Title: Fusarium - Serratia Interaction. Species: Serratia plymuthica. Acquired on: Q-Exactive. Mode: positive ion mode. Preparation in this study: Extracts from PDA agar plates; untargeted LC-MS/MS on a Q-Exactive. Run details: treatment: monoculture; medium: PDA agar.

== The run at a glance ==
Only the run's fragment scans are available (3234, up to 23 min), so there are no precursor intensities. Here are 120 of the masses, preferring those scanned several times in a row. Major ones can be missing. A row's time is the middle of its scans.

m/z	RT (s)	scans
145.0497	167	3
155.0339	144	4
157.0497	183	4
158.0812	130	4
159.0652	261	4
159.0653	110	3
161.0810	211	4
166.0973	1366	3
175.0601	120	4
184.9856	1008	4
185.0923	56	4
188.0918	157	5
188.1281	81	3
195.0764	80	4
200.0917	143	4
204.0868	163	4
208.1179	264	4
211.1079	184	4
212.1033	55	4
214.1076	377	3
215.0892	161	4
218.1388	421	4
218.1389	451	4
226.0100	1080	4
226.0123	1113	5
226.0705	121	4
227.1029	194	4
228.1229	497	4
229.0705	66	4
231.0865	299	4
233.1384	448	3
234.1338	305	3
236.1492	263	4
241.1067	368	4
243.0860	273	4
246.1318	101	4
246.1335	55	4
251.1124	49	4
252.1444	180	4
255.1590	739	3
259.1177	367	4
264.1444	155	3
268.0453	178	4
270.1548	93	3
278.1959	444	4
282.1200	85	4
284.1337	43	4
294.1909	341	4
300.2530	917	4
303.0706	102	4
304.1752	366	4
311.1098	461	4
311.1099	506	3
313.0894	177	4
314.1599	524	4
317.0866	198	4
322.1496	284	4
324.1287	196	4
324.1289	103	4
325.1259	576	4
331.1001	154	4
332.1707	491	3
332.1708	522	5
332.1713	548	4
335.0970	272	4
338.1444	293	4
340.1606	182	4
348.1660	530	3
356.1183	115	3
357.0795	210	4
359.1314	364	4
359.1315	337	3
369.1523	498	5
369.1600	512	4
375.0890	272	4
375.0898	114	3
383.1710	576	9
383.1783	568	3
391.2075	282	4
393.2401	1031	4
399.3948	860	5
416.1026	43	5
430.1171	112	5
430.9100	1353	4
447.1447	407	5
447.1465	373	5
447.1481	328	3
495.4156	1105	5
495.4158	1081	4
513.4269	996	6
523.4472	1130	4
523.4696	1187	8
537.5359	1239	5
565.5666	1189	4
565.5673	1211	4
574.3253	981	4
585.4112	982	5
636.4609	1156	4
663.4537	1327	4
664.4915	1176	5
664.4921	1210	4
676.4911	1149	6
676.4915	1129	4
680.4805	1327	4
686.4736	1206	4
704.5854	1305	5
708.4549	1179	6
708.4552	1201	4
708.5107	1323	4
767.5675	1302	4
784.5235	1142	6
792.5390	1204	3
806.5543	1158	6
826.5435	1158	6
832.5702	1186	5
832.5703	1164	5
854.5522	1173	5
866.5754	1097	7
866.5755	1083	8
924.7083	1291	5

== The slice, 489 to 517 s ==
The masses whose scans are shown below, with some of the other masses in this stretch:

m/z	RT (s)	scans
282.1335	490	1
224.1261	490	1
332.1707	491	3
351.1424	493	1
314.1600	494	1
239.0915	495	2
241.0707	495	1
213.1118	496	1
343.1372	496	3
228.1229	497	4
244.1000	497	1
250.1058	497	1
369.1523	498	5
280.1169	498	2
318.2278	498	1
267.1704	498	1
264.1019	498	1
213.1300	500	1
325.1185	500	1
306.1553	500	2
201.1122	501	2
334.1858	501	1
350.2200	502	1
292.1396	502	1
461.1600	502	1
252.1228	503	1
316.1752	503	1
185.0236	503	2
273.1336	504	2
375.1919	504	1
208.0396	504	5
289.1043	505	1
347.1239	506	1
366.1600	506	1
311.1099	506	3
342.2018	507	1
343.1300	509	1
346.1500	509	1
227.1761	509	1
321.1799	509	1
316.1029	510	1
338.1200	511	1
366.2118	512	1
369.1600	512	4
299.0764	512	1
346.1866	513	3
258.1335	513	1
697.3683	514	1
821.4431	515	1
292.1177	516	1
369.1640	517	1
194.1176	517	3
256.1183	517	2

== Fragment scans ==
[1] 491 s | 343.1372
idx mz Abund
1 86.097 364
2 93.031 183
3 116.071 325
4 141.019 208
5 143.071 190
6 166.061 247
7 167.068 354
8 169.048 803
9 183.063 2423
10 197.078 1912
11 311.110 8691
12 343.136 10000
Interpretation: Likely formula C14H24O8 ([M+Na]+, ion C14H24NaO8+).
Peak formulas, by exact mass: m/z 167.068 C7H12NaO3+; m/z 169.048 C6H10NaO4+; m/z 183.063 C7H12NaO4+; m/z 197.078 C8H14NaO4+; m/z 311.110 C13H20NaO7+; m/z 343.136 C14H24NaO8+ precursor

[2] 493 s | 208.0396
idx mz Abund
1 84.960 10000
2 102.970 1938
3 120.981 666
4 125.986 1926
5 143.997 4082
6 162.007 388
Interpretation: Probably not a sample metabolite as such: calcium adduct ion, CaC7H10N3O2+.

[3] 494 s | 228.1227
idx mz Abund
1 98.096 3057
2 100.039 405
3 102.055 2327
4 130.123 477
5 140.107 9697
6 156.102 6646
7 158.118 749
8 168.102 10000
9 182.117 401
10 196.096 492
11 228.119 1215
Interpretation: Composition C11H18NO4+; not identified further. Likely class: Carboxylic acids and derivatives.
Peak formulas, by exact mass: m/z 98.096 C6H12N+; m/z 100.039 C4H6NO2+; m/z 102.055 C4H8NO2+; m/z 130.123 C7H16NO+; m/z 140.107 C8H14NO+; m/z 156.102 C8H14NO2+; m/z 158.118 C8H16NO2+; m/z 168.102 C9H14NO2+; m/z 182.117 C10H16NO2+; m/z 196.096 C10H14NO3+

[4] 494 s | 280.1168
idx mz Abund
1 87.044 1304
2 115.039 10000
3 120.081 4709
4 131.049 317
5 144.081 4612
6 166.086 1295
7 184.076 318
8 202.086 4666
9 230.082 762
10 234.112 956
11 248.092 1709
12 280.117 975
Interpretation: Likely formula C14H17NO5 ([M+H]+, ion C14H18NO5+).
Possible structures for C14H17NO5 [M+H]+ (probability): 2-[(4-methoxy-4-oxobutanoyl)amino]-3-phenylpropanoic acid, COC(=O)CCC(=O)NC(Cc1ccccc1)C(=O)O (in silico) 0.19; other 0.81
Peak formulas, by exact mass: m/z 87.044 C4H7O2+; m/z 115.039 C5H7O3+; m/z 120.081 C8H10N+; m/z 144.081 C10H10N+; m/z 166.086 C9H12NO2+; m/z 202.086 C12H12NO2+; m/z 230.082 C13H12NO3+; m/z 234.112 C13H16NO3+; m/z 248.092 C13H14NO4+; m/z 280.117 C14H18NO5+ precursor

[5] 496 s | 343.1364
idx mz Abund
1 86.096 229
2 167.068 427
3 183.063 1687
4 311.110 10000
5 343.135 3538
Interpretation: Likely formula C14H24O8 ([M+Na]+, ion C14H24NaO8+).
Peak formulas, by exact mass: m/z 167.068 C7H12NaO3+; m/z 183.063 C7H12NaO4+; m/z 311.110 C13H20NaO7+; m/z 343.135 C14H24NaO8+ precursor

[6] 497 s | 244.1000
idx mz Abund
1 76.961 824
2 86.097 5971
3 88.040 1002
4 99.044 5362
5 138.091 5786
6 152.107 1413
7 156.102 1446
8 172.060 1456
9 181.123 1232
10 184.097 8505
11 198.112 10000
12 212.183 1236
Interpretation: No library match. Ranked ion formulas (unconfirmed): C11H18NO3S+ 0.82. If right, neutral C11H17NO3S, [M+H]+. Assuming C11H18NO3S+: fragments: 198.112 C10H16NO3+, 184.097 C9H14NO3+, 156.102 C8H14NO2+, 152.107 C9H14NO+, 138.091 C8H12NO+, 99.044 C5H7O2+, 88.040 C3H6NO2+, 86.097 C5H12N+.

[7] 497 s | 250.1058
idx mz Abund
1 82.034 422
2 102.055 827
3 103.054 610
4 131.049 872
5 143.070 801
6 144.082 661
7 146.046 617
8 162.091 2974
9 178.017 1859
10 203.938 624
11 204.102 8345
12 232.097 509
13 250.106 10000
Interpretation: Composition C13H16NO4+; not identified further. Likely class: Carboxylic acids and derivatives.
Peak formulas, by exact mass: m/z 102.055 C4H8NO2+; m/z 103.054 C8H7+; m/z 131.049 C9H7O+; m/z 143.070 C7H11O3+; m/z 162.091 C10H12NO+; m/z 204.102 C12H14NO2+; m/z 232.097 C13H14NO3+; m/z 250.106 C13H16NO4+ precursor

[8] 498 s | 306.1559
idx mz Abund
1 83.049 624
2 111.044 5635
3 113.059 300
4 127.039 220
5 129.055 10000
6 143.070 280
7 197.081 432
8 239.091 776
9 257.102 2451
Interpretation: Likely formula C13H20O7 ([M+NH4]+, ion C13H24NO7+).
Peak formulas, by exact mass: m/z 83.049 C5H7O+; m/z 111.044 C6H7O2+; m/z 129.055 C6H9O3+; m/z 197.081 C10H13O4+; m/z 239.091 C12H15O5+; m/z 257.102 C12H17O6+

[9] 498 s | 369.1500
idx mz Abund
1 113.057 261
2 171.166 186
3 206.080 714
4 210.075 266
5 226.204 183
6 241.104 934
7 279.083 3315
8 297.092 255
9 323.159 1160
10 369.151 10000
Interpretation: Likely formula C16H26O8 ([M+Na]+, ion C16H26NaO8+). This scan alone may not settle the call.
Possible structures for C16H26O8 [M+Na]+ (probability): 6-[4-(5-carboxypentanoyloxy)butoxy]-6-oxohexanoic acid, O=C(O)CCCCC(=O)OCCCCOC(=O)CCCCC(=O)O 0.13; other 0.87
Peak formulas, by exact mass: m/z 113.057 C4H10NaO2+; m/z 241.104 C10H18NaO5+; m/z 279.083 C12H16NaO6+; m/z 369.151 C16H26NaO8+ precursor

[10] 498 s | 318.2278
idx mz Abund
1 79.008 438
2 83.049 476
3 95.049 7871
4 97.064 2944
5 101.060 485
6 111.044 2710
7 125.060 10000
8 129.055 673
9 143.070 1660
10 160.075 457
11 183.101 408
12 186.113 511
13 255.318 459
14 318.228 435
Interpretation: Level 4: C16H31NO5 | [M+H]+.
Peak formulas, by exact mass: m/z 83.049 C5H7O+; m/z 95.049 C6H7O+; m/z 97.064 C6H9O+; m/z 101.060 C5H9O2+; m/z 111.044 C6H7O2+; m/z 125.060 C7H9O2+; m/z 129.055 C6H9O3+; m/z 143.070 C7H11O3+; m/z 160.075 C10H10NO+; m/z 186.113 C9H16NO3+; m/z 318.228 C16H32NO5+ precursor

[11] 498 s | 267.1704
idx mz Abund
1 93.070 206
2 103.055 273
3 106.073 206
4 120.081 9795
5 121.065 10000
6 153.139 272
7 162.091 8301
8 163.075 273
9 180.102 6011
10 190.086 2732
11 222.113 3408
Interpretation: Composition C14H23N2O3+; not identified further. Likely class: Carboxylic acids and derivatives.
Peak formulas, by exact mass: m/z 120.081 C8H10N+; m/z 121.065 C8H9O+; m/z 162.091 C10H12NO+; m/z 180.102 C10H14NO2+; m/z 190.086 C11H12NO2+; m/z 222.113 C12H16NO3+

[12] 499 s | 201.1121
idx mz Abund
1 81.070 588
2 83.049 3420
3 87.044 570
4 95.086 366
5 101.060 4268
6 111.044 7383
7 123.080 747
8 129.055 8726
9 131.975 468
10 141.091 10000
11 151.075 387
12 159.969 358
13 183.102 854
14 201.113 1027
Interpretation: Composition C10H17O4+; not identified further.
Peak formulas, by exact mass: m/z 81.070 C6H9+; m/z 83.049 C5H7O+; m/z 87.044 C4H7O2+; m/z 101.060 C5H9O2+; m/z 111.044 C6H7O2+; m/z 123.080 C8H11O+; m/z 129.055 C6H9O3+; m/z 141.091 C8H13O2+; m/z 183.102 C10H15O3+; m/z 201.113 C10H17O4+ precursor

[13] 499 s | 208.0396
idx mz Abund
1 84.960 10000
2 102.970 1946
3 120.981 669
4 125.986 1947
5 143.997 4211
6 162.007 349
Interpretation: Probably not a sample metabolite as such: calcium adduct ion, CaC7H10N3O2+.

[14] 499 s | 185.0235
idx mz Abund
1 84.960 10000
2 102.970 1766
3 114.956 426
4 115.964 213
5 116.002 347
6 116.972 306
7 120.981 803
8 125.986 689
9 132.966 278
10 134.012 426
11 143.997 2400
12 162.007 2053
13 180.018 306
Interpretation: Probably not a sample metabolite as such: calcium adduct ion, CaC5H9N2O3+.

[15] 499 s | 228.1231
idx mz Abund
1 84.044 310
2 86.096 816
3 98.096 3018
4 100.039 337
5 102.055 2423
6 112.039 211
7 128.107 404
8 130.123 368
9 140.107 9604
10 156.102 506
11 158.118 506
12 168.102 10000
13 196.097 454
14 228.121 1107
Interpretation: Composition C11H18NO4+; not identified further. Likely class: Carboxylic acids and derivatives.
Peak formulas, by exact mass: m/z 86.096 C5H12N+; m/z 98.096 C6H12N+; m/z 102.055 C4H8NO2+; m/z 128.107 C7H14NO+; m/z 140.107 C8H14NO+; m/z 156.102 C8H14NO2+; m/z 158.118 C8H16NO2+; m/z 168.102 C9H14NO2+; m/z 196.097 C10H14NO3+; m/z 228.121 C11H18NO4+ precursor

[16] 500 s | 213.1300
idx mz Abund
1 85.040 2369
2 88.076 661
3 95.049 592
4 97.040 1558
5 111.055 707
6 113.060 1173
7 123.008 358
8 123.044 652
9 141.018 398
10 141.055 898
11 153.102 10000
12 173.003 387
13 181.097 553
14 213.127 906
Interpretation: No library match. No formula scored well. By mass alone: 95.049 C6H7O+.

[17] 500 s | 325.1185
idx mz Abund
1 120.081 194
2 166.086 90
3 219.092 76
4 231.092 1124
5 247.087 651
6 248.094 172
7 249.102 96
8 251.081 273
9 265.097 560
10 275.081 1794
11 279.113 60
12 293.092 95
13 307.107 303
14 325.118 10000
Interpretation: Likely formula C18H16N2O4 ([M+H]+, ion C18H17N2O4+).
Peak formulas, by exact mass: m/z 120.081 C8H10N+; m/z 166.086 C9H12NO2+; m/z 219.092 C15H11N2+; m/z 231.092 C16H11N2+; m/z 247.087 C16H11N2O+; m/z 249.102 C16H13N2O+; m/z 251.081 C15H11N2O2+; m/z 265.097 C16H13N2O2+; m/z 275.081 C17H11N2O2+; m/z 293.092 C17H13N2O3+; m/z 307.107 C18H15N2O3+; m/z 325.118 C18H17N2O4+ precursor

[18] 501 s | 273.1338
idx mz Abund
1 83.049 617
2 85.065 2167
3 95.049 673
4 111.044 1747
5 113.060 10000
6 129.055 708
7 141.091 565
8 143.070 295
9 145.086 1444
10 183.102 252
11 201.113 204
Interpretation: Tentative composition C13H21O6+.
Peak formulas, by exact mass: m/z 83.049 C5H7O+; m/z 85.065 C5H9O+; m/z 95.049 C6H7O+; m/z 111.044 C6H7O2+; m/z 113.060 C6H9O2+; m/z 129.055 C6H9O3+; m/z 141.091 C8H13O2+; m/z 145.086 C7H13O3+

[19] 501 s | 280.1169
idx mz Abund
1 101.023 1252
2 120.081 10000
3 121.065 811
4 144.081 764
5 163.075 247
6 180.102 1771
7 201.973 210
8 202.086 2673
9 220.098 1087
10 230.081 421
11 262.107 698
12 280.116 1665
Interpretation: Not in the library, but it fragments like 3-hydroxypentanoyl phenylalanine (CCC(O)CC(=O)NC(Cc1ccccc1)C(=O)O) offset by +13.9793 = +O -H2. 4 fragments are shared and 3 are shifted. Ion C14H18NO5+, neutral C14H17NO5. Likely change: CH2 oxidized to a carbonyl. The scaffold is a hypothesis.
Peak formulas, by exact mass: m/z 101.023 C4H5O3+; m/z 120.081 C8H10N+; m/z 121.065 C8H9O+; m/z 163.075 C10H11O2+; m/z 180.102 C10H14NO2+; m/z 202.086 C12H12NO2+; m/z 220.098 C12H14NO3+; m/z 280.116 C14H18NO5+ precursor

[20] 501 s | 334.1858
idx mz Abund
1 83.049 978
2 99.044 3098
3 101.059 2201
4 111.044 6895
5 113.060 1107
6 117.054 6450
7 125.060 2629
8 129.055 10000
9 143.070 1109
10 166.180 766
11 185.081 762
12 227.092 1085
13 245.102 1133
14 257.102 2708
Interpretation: Likely formula C15H24O7 ([M+NH4]+, ion C15H28NO7+).
Peak formulas, by exact mass: m/z 83.049 C5H7O+; m/z 99.044 C5H7O2+; m/z 101.059 C5H9O2+; m/z 111.044 C6H7O2+; m/z 113.060 C6H9O2+; m/z 117.054 C5H9O3+; m/z 125.060 C7H9O2+; m/z 129.055 C6H9O3+; m/z 143.070 C7H11O3+; m/z 185.081 C9H13O4+; m/z 245.102 C11H17O6+; m/z 257.102 C12H17O6+

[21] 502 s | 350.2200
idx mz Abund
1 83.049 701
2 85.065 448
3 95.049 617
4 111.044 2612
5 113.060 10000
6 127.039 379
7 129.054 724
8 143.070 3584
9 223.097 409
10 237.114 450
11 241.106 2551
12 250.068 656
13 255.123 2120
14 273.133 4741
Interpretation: Likely formula C16H28O7 ([M+NH4]+, ion C16H32NO7+).
Peak formulas, by exact mass: m/z 83.049 C5H7O+; m/z 85.065 C5H9O+; m/z 95.049 C6H7O+; m/z 111.044 C6H7O2+; m/z 113.060 C6H9O2+; m/z 129.054 C6H9O3+; m/z 143.070 C7H11O3+; m/z 255.123 C13H19O5+; m/z 273.133 C13H21O6+

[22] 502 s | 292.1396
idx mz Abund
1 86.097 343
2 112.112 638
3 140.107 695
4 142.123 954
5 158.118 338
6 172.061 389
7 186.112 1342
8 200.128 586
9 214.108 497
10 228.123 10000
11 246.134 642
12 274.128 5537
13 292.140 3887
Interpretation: Ion C12H22NO7+; neutral C12H21NO7, RDBE 3; structure open.
Peak formulas, by exact mass: m/z 112.112 C7H14N+; m/z 140.107 C8H14NO+; m/z 142.123 C8H16NO+; m/z 186.112 C9H16NO3+; m/z 200.128 C10H18NO3+; m/z 214.108 C10H16NO4+; m/z 228.123 C11H18NO4+; m/z 246.134 C11H20NO5+; m/z 274.128 C12H20NO6+; m/z 292.140 C12H22NO7+ precursor

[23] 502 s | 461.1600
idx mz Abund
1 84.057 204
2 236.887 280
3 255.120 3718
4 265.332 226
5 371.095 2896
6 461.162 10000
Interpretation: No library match. Ranked ion formulas (unconfirmed): C22H30NaO7S+ 0.22.

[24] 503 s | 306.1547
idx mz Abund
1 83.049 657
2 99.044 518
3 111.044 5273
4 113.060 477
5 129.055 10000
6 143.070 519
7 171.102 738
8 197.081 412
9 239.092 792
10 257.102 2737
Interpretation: Composition C13H24NO7+; not identified further.
Peak formulas, by exact mass: m/z 83.049 C5H7O+; m/z 99.044 C5H7O2+; m/z 111.044 C6H7O2+; m/z 113.060 C6H9O2+; m/z 129.055 C6H9O3+; m/z 143.070 C7H11O3+; m/z 171.102 C9H15O3+; m/z 197.081 C10H13O4+; m/z 239.092 C12H15O5+; m/z 257.102 C12H17O6+

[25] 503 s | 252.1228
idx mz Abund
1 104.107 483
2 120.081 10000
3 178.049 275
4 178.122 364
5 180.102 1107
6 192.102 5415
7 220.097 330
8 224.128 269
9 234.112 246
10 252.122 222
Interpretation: Likely formula C13H17NO4 ([M+H]+, ion C13H18NO4+).
Peak formulas, by exact mass: m/z 104.107 C5H14NO+; m/z 120.081 C8H10N+; m/z 180.102 C10H14NO2+; m/z 192.102 C11H14NO2+; m/z 252.122 C13H18NO4+ precursor

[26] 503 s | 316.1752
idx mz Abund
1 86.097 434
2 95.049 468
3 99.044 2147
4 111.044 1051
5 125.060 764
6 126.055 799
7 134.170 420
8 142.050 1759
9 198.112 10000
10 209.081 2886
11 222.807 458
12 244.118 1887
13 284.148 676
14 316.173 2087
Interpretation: Tentative composition C15H26NO6+.
Peak formulas, by exact mass: m/z 86.097 C5H12N+; m/z 95.049 C6H7O+; m/z 99.044 C5H7O2+; m/z 111.044 C6H7O2+; m/z 125.060 C7H9O2+; m/z 126.055 C6H8NO2+; m/z 142.050 C6H8NO3+; m/z 198.112 C10H16NO3+; m/z 244.118 C11H18NO5+; m/z 316.173 C15H26NO6+ precursor

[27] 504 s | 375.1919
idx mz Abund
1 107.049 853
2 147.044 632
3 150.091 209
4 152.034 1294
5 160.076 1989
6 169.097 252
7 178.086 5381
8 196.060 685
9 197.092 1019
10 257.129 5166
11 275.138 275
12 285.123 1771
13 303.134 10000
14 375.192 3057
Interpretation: Tentative composition C20H27N2O5+.
Peak formulas, by exact mass: m/z 107.049 C7H7O+; m/z 147.044 C9H7O2+; m/z 152.034 C7H6NO3+; m/z 160.076 C10H10NO+; m/z 178.086 C10H12NO2+; m/z 196.060 C9H10NO4+; m/z 197.092 C9H13N2O3+; m/z 257.129 C15H17N2O2+; m/z 285.123 C16H17N2O3+; m/z 303.134 C16H19N2O4+; m/z 375.192 C20H27N2O5+ precursor

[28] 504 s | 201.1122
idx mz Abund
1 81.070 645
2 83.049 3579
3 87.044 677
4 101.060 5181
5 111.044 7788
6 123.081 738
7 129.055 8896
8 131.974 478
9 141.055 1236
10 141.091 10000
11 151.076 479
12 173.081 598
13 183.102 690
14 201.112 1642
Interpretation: Composition C10H17O4+; not identified further.
Peak formulas, by exact mass: m/z 81.070 C6H9+; m/z 83.049 C5H7O+; m/z 87.044 C4H7O2+; m/z 101.060 C5H9O2+; m/z 111.044 C6H7O2+; m/z 123.081 C8H11O+; m/z 129.055 C6H9O3+; m/z 141.055 C7H9O3+; m/z 141.091 C8H13O2+; m/z 151.076 C9H11O2+; m/z 173.081 C8H13O4+; m/z 183.102 C10H15O3+; m/z 201.112 C10H17O4+ precursor

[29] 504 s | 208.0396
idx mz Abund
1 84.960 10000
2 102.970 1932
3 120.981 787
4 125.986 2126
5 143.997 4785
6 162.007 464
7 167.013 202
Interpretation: Probably not a sample metabolite as such: calcium adduct ion, CaC7H10N3O2+.

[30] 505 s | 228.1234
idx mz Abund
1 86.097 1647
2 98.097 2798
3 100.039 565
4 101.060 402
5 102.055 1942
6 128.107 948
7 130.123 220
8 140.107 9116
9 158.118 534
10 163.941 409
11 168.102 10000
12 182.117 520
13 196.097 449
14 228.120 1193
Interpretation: Composition C11H18NO4+; not identified further. Likely class: Carboxylic acids and derivatives.
Peak formulas, by exact mass: m/z 86.097 C5H12N+; m/z 98.097 C6H12N+; m/z 100.039 C4H6NO2+; m/z 101.060 C5H9O2+; m/z 102.055 C4H8NO2+; m/z 128.107 C7H14NO+; m/z 140.107 C8H14NO+; m/z 158.118 C8H16NO2+; m/z 168.102 C9H14NO2+; m/z 182.117 C10H16NO2+; m/z 196.097 C10H14NO3+

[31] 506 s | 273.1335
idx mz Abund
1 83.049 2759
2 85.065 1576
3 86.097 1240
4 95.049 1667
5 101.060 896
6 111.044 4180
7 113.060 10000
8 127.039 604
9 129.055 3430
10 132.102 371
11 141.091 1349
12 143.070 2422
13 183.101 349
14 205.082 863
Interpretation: Formula C13H20O6 ([M+H]+), rings plus double bonds: 4. No structure assigned.
Peak formulas, by exact mass: m/z 83.049 C5H7O+; m/z 85.065 C5H9O+; m/z 95.049 C6H7O+; m/z 101.060 C5H9O2+; m/z 111.044 C6H7O2+; m/z 113.060 C6H9O2+; m/z 127.039 C6H7O3+; m/z 129.055 C6H9O3+; m/z 141.091 C8H13O2+; m/z 143.070 C7H11O3+

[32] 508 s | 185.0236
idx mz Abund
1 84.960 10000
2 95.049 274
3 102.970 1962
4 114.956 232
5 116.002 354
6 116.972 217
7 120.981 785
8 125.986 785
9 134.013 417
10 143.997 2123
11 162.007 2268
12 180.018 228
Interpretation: Probably not a sample metabolite as such: calcium adduct ion, CaC5H9N2O3+.

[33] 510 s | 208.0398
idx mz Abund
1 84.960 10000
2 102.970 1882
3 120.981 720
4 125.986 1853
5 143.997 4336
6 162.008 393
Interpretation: Probably not a sample metabolite as such: calcium adduct ion, CaC7H10N3O2+.

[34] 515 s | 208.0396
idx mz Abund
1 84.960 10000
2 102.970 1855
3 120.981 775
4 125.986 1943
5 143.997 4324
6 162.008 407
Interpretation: Probably not a sample metabolite as such: calcium adduct ion, CaC7H10N3O2+.

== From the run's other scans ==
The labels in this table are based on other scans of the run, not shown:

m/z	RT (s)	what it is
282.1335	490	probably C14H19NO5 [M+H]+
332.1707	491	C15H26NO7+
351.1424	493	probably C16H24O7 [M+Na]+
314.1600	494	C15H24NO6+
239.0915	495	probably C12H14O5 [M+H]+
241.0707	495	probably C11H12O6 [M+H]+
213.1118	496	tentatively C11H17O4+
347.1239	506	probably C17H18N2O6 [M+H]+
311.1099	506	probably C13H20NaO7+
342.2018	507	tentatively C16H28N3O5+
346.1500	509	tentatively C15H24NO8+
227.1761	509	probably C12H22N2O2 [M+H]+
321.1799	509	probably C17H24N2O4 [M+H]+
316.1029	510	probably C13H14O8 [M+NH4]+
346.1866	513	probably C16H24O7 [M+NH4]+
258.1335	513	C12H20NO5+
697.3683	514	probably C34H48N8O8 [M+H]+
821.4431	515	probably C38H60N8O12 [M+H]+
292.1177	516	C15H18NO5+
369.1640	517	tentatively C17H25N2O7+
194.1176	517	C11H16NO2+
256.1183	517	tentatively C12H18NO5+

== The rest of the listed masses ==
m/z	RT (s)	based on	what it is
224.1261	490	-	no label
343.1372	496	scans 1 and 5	probably C14H24O8 [M+Na]+
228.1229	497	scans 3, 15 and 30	C11H18NO4+
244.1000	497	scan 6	no label
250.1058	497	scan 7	C13H16NO4+
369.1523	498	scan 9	probably C16H26O8 [M+Na]+
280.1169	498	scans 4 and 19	probably C14H17NO5 [M+H]+
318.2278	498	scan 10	probably C16H31NO5 [M+H]+
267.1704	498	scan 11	C14H23N2O3+
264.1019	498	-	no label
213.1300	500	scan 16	no label
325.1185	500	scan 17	probably C18H16N2O4 [M+H]+
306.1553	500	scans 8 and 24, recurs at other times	probably C13H20O7 [M+NH4]+ (perhaps background, or a peak's tail)
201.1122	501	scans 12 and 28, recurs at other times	C10H17O4+ (perhaps background, or a peak's tail)
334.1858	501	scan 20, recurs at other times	probably C15H24O7 [M+NH4]+ (perhaps background, or a peak's tail)
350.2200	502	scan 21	probably C16H28O7 [M+NH4]+
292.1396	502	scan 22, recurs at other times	C12H22NO7+ (perhaps background, or a peak's tail)
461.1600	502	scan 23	no label
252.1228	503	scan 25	probably C13H17NO4 [M+H]+
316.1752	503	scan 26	tentatively C15H26NO6+
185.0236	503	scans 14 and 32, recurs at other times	probably a calcium adduct ion (perhaps background, or a peak's tail)
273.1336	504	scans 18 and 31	probably C13H20O6 [M+H]+
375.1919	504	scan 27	tentatively C20H27N2O5+
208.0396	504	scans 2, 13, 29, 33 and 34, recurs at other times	probably a calcium adduct ion (perhaps background, or a peak's tail)
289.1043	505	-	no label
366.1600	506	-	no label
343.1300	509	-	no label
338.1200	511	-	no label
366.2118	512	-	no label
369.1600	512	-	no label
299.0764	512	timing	probably [M+H]+ of the molecule that gives 316.1029 (C13H14O8)

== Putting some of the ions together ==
- At 510 s, 2 masses probably come from one molecule, C13H14O8: 316.1029 [M+NH4]+ and 299.0764 [M+H]+.